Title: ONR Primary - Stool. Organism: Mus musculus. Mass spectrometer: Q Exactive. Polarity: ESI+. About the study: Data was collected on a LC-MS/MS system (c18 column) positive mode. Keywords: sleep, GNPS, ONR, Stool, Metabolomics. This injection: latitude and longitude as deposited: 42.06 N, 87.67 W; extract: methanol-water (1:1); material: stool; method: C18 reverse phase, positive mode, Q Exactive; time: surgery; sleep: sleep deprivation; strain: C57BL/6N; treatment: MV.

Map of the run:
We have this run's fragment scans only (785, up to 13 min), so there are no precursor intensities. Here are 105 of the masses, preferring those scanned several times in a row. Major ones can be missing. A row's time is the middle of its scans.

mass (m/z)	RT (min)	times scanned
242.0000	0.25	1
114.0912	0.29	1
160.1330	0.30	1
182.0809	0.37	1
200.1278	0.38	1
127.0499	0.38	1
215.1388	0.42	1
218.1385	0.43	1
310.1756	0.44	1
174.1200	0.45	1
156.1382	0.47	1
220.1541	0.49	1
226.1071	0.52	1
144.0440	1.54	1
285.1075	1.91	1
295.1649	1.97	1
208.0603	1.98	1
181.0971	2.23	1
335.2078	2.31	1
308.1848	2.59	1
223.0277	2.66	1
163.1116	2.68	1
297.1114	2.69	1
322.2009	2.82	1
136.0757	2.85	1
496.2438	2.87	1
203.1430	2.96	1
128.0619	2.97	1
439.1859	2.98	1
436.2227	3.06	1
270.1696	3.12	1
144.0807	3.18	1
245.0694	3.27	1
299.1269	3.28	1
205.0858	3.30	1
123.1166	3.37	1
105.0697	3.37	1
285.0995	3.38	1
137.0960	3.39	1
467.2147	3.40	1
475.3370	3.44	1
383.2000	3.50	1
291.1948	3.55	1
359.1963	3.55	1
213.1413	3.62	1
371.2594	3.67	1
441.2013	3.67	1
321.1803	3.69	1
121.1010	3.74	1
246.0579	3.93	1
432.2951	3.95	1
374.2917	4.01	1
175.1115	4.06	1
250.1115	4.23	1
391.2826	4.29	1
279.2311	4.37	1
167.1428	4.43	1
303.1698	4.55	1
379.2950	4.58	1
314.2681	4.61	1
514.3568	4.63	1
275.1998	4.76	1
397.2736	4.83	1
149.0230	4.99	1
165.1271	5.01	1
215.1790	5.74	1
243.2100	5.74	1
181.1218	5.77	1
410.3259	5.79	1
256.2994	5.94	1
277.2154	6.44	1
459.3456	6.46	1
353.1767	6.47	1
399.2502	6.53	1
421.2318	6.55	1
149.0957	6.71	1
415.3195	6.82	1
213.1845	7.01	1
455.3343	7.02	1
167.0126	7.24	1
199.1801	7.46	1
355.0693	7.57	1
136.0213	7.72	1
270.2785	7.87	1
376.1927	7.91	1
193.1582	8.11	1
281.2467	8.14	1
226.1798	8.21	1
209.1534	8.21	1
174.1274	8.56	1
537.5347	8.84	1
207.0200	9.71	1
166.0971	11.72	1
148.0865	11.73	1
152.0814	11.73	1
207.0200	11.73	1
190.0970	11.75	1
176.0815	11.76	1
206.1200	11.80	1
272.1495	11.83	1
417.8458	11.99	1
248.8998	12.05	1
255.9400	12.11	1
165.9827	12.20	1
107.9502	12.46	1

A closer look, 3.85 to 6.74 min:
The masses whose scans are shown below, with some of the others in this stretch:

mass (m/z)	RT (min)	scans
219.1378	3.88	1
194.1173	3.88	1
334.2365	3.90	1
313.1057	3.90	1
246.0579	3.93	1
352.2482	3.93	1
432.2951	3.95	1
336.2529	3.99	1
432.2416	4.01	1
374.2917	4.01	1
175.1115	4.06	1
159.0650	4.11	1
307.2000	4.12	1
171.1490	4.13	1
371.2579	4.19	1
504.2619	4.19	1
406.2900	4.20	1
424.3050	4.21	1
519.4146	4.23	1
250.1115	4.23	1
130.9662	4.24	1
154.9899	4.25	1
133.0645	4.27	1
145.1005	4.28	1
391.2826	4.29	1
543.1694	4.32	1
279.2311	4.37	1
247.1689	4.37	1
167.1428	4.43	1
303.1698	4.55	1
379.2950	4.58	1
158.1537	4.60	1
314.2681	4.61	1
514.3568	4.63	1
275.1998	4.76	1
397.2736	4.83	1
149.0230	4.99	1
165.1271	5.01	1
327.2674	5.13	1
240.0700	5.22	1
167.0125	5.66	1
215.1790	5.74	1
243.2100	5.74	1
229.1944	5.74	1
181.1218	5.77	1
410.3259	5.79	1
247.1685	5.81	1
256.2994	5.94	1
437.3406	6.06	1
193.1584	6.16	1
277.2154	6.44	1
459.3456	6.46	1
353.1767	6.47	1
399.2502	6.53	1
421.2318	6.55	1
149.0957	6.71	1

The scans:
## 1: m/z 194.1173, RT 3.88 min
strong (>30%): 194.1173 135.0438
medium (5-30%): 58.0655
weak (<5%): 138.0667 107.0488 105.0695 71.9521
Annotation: [M]+ of C11H16NO2; a weak lead is (4-carboxyphenyl)methyl-trimethylazanium, C[N+](C)(C)Cc1ccc(C(=O)O)cc1 or something close to it.
Annotated peaks: 58.0655 = C3H8N+; 107.0488 = C7H7O+ loss of C4H9NO; 135.0438 = C8H7O2+ loss of C3H9N; 194.1173 = C11H16NO2+ precursor
Candidates for C11H16NO2 [M]+, with the chance of each: (4-carboxyphenyl)methyl-trimethylazanium, C[N+](C)(C)Cc1ccc(C(=O)O)cc1, p=0.50; (3-carboxyphenyl)methyl-trimethylazanium, C[N+](C)(C)Cc1cccc(C(=O)O)c1, p=0.06; other, p=0.44

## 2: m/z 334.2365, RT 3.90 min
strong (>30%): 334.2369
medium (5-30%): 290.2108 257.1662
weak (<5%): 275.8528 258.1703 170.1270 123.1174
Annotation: Best ion formula, uncertain: C20H32NO3+. This scan alone may not settle the call.

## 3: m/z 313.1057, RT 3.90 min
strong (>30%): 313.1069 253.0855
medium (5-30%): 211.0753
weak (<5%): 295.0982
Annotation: Best ion formula, uncertain: C18H17O5+.
Annotated peaks: 211.0753 = C14H11O2+; 253.0855 = C16H13O3+ loss of C2H4O2; 313.1069 = C18H17O5+ precursor
Candidates for C18H16O5 [M+H]+, with the chance of each: Combretastatin D-1, O=C1CCc2ccc(O)c(c2)Oc2ccc(cc2)C2OC2CO1, p=0.26; O=C1CCc2ccc(O)c(c2)Oc2cccc(c2)C2OC2CO1, p=0.04; other, p=0.70

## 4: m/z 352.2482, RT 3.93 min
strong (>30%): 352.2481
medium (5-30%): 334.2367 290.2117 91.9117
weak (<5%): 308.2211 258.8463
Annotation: Best ion formula, uncertain: C20H34NO4+.
Annotated peaks: 290.2117 = C18H28NO2+ loss of C2H6O2; 308.2211 = C18H30NO3+ loss of C2H4O; 334.2367 = C20H32NO3+ loss of H2O; 352.2481 = C20H34NO4+ precursor

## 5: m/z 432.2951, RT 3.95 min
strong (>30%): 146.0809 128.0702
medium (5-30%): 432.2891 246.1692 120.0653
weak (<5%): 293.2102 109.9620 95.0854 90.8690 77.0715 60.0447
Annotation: Best ion formula, uncertain: C22H42NO7+. This scan alone may not settle the call.
Annotated peaks: 60.0447 = C2H6NO+; 95.0854 = C7H11+; 120.0653 = C4H10NO3+; 128.0702 = C6H10NO2+; 146.0809 = C6H12NO3+; 246.1692 = C12H24NO4+

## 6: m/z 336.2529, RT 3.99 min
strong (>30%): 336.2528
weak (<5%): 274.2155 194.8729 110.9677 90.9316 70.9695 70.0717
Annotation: Likely formula C20H33NO3 ([M+H]+, ion C20H34NO3+).

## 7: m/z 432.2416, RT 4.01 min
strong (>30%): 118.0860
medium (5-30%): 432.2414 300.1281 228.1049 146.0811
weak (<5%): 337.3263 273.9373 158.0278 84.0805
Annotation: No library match. No confident formula. Low-mass fragments fit 146.0811 C6H12NO3+, 118.0860 C5H12NO2+.

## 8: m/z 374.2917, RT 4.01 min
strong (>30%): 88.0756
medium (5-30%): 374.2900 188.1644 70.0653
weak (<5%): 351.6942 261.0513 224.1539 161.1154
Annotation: Likely formula C20H39NO5 ([M+H]+, ion C20H40NO5+).
Annotated peaks: 70.0653 = C4H8N+; 88.0756 = C4H10NO+; 188.1644 = C10H22NO2+; 374.2900 = C20H40NO5+ precursor

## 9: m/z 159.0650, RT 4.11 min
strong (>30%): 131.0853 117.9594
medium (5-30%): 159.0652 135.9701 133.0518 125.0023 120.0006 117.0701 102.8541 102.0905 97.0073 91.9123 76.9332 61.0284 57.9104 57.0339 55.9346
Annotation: Best ion formula, uncertain: C7H11O4+. This scan alone may not settle the call.

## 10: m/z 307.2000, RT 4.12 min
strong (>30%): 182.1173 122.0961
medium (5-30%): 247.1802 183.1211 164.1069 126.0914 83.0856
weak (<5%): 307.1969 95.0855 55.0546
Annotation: Best ion formula, uncertain: C17H27N2O3+.
Annotated peaks: 83.0856 = C6H11+; 122.0961 = C8H12N+; 126.0914 = C7H12NO+; 164.1069 = C10H14NO+; 182.1173 = C10H16NO2+; 247.1802 = C15H23N2O+ loss of C2H4O2

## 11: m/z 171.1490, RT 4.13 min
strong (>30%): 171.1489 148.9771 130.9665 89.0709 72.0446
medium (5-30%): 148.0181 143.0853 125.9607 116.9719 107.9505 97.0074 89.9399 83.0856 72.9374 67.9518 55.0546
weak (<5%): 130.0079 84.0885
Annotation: Best ion formula, uncertain: C9H19N2O+.

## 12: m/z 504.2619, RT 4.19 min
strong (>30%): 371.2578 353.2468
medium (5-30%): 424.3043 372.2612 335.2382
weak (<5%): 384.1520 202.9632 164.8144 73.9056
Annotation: Ion formula C24H42NO8S+; adduct and structure open. This scan alone may not settle the call.

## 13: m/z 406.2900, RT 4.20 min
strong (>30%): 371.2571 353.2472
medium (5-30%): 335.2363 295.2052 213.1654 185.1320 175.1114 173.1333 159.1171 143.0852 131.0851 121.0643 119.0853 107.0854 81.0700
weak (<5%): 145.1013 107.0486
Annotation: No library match. No confident formula. Low-mass fragments fit 159.1171 C12H15+, 143.0852 C11H11+, 131.0851 C10H11+, 119.0853 C9H11+, 107.0854 C8H11+, 81.0700 C6H9+.

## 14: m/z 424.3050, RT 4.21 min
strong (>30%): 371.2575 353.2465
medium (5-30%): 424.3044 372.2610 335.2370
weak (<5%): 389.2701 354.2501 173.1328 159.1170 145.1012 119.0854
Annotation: [M+NH4]+ of C24H38O5; probably 3-Dehydrocholic acid, CC(CCC(=O)O)C1CCC2C3C(O)CC4CC(=O)CCC4(C)C3CC(O)C12C or a near isomer. Class: Steroids and steroid derivatives.
Annotated peaks: 173.1328 = C13H17+; 335.2370 = C24H31O+; 353.2465 = C24H33O2+; 371.2575 = C24H35O3+ loss of 2 H2O + NH3; 424.3044 = C24H42NO5+ precursor
Candidates for C24H38O5 [M+NH4]+, with the chance of each: 3-Dehydrocholic acid, CC(CCC(=O)O)C1CCC2C3C(O)CC4CC(=O)CCC4(C)C3CC(O)C12C, p=0.39; other, p=0.61

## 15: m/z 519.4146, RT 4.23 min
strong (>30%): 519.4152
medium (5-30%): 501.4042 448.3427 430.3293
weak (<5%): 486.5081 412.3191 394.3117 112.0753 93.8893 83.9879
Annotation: Best ion formula, uncertain: C31H55N2O4+. This scan alone may not settle the call.
Annotated peaks: 112.0753 = C6H10NO+; 430.3293 = C27H44NO3+ loss of C4H11NO; 448.3427 = C27H46NO4+ loss of C4H9N; 501.4042 = C31H53N2O3+ loss of H2O; 519.4152 = C31H55N2O4+ precursor
Candidates for C31H54N2O4 [M+H]+, with the chance of each: CCC(C)C(=O)NC1CCC23CC24C(O)CC2(C)C(C(C)N(C)C)C(O)CC2(C)C4CCC3C1(C)CO, p=0.13; CC1C=C2C(=O)CC3(C)C(C(C)N(C)C)C(O)CC3(C)C2CCCC(C)(CO)C(NC(=O)C(C)C)CC1, p=0.03; other, p=0.84

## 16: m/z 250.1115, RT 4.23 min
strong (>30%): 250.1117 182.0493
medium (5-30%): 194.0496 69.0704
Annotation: Likely N-(3-methylbut-2-enyl)-2-methylsulfanyl-7H-purin-6-amine, CSc1nc(NCC=C(C)C)c2[nH]cnc2n1 (C11H15N5S, [M+H]+). Class: Imidazopyrimidines.
Annotated peaks: 69.0704 = C5H9+ (piece *CC=C(C)C); 182.0493 = C6H8N5S+ (piece *Nc1nc(SC)nc2nc[nH]c12); 194.0496 = C7H8N5S+ (piece *CNc1nc(SC)nc2nc[nH]c12); 250.1117 = C11H16N5S+ precursor
Candidates for C11H15N5S [M+H]+, with the chance of each: N-(3-methylbut-2-enyl)-2-methylsulfanyl-7H-purin-6-amine, CSc1nc(NCC=C(C)C)c2[nH]cnc2n1, p=0.74; other, p=0.26

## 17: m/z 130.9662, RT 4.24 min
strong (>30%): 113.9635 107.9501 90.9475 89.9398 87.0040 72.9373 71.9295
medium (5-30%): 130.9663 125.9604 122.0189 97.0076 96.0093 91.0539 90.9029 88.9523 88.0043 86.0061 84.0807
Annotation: Reads as iron adduct ion (FeC2H5NO2+).

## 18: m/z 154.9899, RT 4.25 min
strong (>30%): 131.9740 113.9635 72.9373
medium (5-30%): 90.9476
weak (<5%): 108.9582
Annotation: Reads as inorganic or metal-containing ion.

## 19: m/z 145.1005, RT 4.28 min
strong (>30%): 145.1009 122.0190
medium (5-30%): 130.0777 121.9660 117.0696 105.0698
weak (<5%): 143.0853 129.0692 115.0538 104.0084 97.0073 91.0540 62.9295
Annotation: Ion formula C11H13+; adduct and structure open.

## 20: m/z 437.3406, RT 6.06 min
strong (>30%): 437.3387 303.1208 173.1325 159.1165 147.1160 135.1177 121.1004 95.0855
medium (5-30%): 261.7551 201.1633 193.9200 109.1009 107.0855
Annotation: Ion formula C30H45O2+; adduct and structure open.
Annotated peaks: 95.0855 = C7H11+; 107.0855 = C8H11+; 109.1009 = C8H13+; 121.1004 = C9H13+; 147.1160 = C11H15+; 159.1165 = C12H15+; 173.1325 = C13H17+; 201.1633 = C15H21+; 437.3387 = C30H45O2+ precursor

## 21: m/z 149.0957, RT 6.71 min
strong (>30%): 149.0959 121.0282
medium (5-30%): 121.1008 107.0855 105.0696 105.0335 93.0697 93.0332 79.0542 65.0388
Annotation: Ion formula C10H13O+; adduct and structure open.
Annotated peaks: 65.0388 = C5H5+ loss of C5H8O; 79.0542 = C6H7+ loss of C4H6O; 93.0332 = C6H5O+ loss of C4H8; 93.0697 = C7H9+ loss of C3H4O; 105.0335 = C7H5O+ loss of C3H8; 105.0696 = C8H9+ loss of C2H4O; 107.0855 = C8H11+ loss of C2H2O; 121.1008 = C9H13+ loss of CO; 149.0959 = C10H13O+ precursor
Candidates for C10H14O2 [M+H-H2O]+, with the chance of each: Perillic acid, C=C(C)C1CC=C(C(=O)O)CC1, p=0.38; other, p=0.62

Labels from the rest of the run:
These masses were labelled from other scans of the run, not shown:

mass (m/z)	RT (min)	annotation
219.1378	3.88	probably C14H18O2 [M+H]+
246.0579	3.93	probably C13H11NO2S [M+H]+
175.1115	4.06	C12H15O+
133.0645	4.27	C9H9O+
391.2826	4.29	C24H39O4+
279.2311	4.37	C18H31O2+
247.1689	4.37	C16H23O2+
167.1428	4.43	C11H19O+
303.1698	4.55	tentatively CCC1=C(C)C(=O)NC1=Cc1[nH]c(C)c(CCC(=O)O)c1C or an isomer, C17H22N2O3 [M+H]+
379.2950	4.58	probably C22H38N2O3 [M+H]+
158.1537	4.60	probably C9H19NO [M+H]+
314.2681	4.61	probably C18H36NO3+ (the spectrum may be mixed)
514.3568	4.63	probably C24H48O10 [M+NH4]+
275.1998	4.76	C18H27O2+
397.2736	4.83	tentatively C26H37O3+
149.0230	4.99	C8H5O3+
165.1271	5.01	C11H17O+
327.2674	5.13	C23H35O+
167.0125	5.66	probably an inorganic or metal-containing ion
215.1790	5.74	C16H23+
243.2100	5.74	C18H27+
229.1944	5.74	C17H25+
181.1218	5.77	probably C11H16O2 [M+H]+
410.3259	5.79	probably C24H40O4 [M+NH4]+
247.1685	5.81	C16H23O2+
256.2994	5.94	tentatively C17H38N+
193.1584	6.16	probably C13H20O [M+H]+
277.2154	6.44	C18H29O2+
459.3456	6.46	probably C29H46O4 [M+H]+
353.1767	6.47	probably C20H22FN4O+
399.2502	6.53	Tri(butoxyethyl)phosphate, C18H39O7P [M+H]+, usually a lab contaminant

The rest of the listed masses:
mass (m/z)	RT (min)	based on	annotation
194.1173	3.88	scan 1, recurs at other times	tentatively (4-carboxyphenyl)methyl-trimethylazanium or an isomer, C11H16NO2 [M]+, usually a lab contaminant (perhaps background, or a peak's tail)
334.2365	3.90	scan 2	tentatively C20H32NO3+
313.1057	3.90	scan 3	tentatively C18H17O5+
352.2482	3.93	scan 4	tentatively C20H34NO4+
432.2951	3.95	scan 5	tentatively C22H42NO7+
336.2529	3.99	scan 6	probably C20H33NO3 [M+H]+
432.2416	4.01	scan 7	unknown
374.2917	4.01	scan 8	probably C20H39NO5 [M+H]+
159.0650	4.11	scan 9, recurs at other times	tentatively C7H11O4+ (perhaps background, or a peak's tail)
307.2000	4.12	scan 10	tentatively C17H27N2O3+
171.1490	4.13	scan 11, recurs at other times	tentatively C9H19N2O+ (perhaps background, or a peak's tail)
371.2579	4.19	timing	probably [M+H-2H2O]+ of the molecule that gives 424.3050 (likely 3-Dehydrocholic acid or an isomer)
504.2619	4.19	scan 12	probably C24H42NO8S+
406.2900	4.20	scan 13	unknown
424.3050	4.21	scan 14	likely 3-Dehydrocholic acid or an isomer, C24H38O5 [M+NH4]+
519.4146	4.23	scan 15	tentatively C31H55N2O4+
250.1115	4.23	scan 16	likely N-(3-methylbut-2-enyl)-2-methylsulfanyl-7H-purin-6-amine, C11H15N5S [M+H]+
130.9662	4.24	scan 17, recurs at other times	probably an iron adduct ion (perhaps background, or a peak's tail)
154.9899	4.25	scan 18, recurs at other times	probably an inorganic or metal-containing ion (perhaps background, or a peak's tail)
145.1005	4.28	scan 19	probably C11H13+
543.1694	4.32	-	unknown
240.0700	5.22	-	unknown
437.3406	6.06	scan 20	C30H45O2+
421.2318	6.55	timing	probably [M+Na]+ of the molecule that gives 399.2502 (Tri(butoxyethyl)phosphate), usually a lab contaminant
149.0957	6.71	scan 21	C10H13O+

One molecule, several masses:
- At 4.21 min, 2 masses probably come from one molecule, likely 3-Dehydrocholic acid or an isomer (C24H38O5): 424.3050 [M+NH4]+ and 371.2579 [M+H-2H2O]+.
- At 6.53 min, 2 masses probably come from one molecule, Tri(butoxyethyl)phosphate (C18H39O7P), usually a lab contaminant: 399.2502 [M+H]+ and 421.2318 [M+Na]+.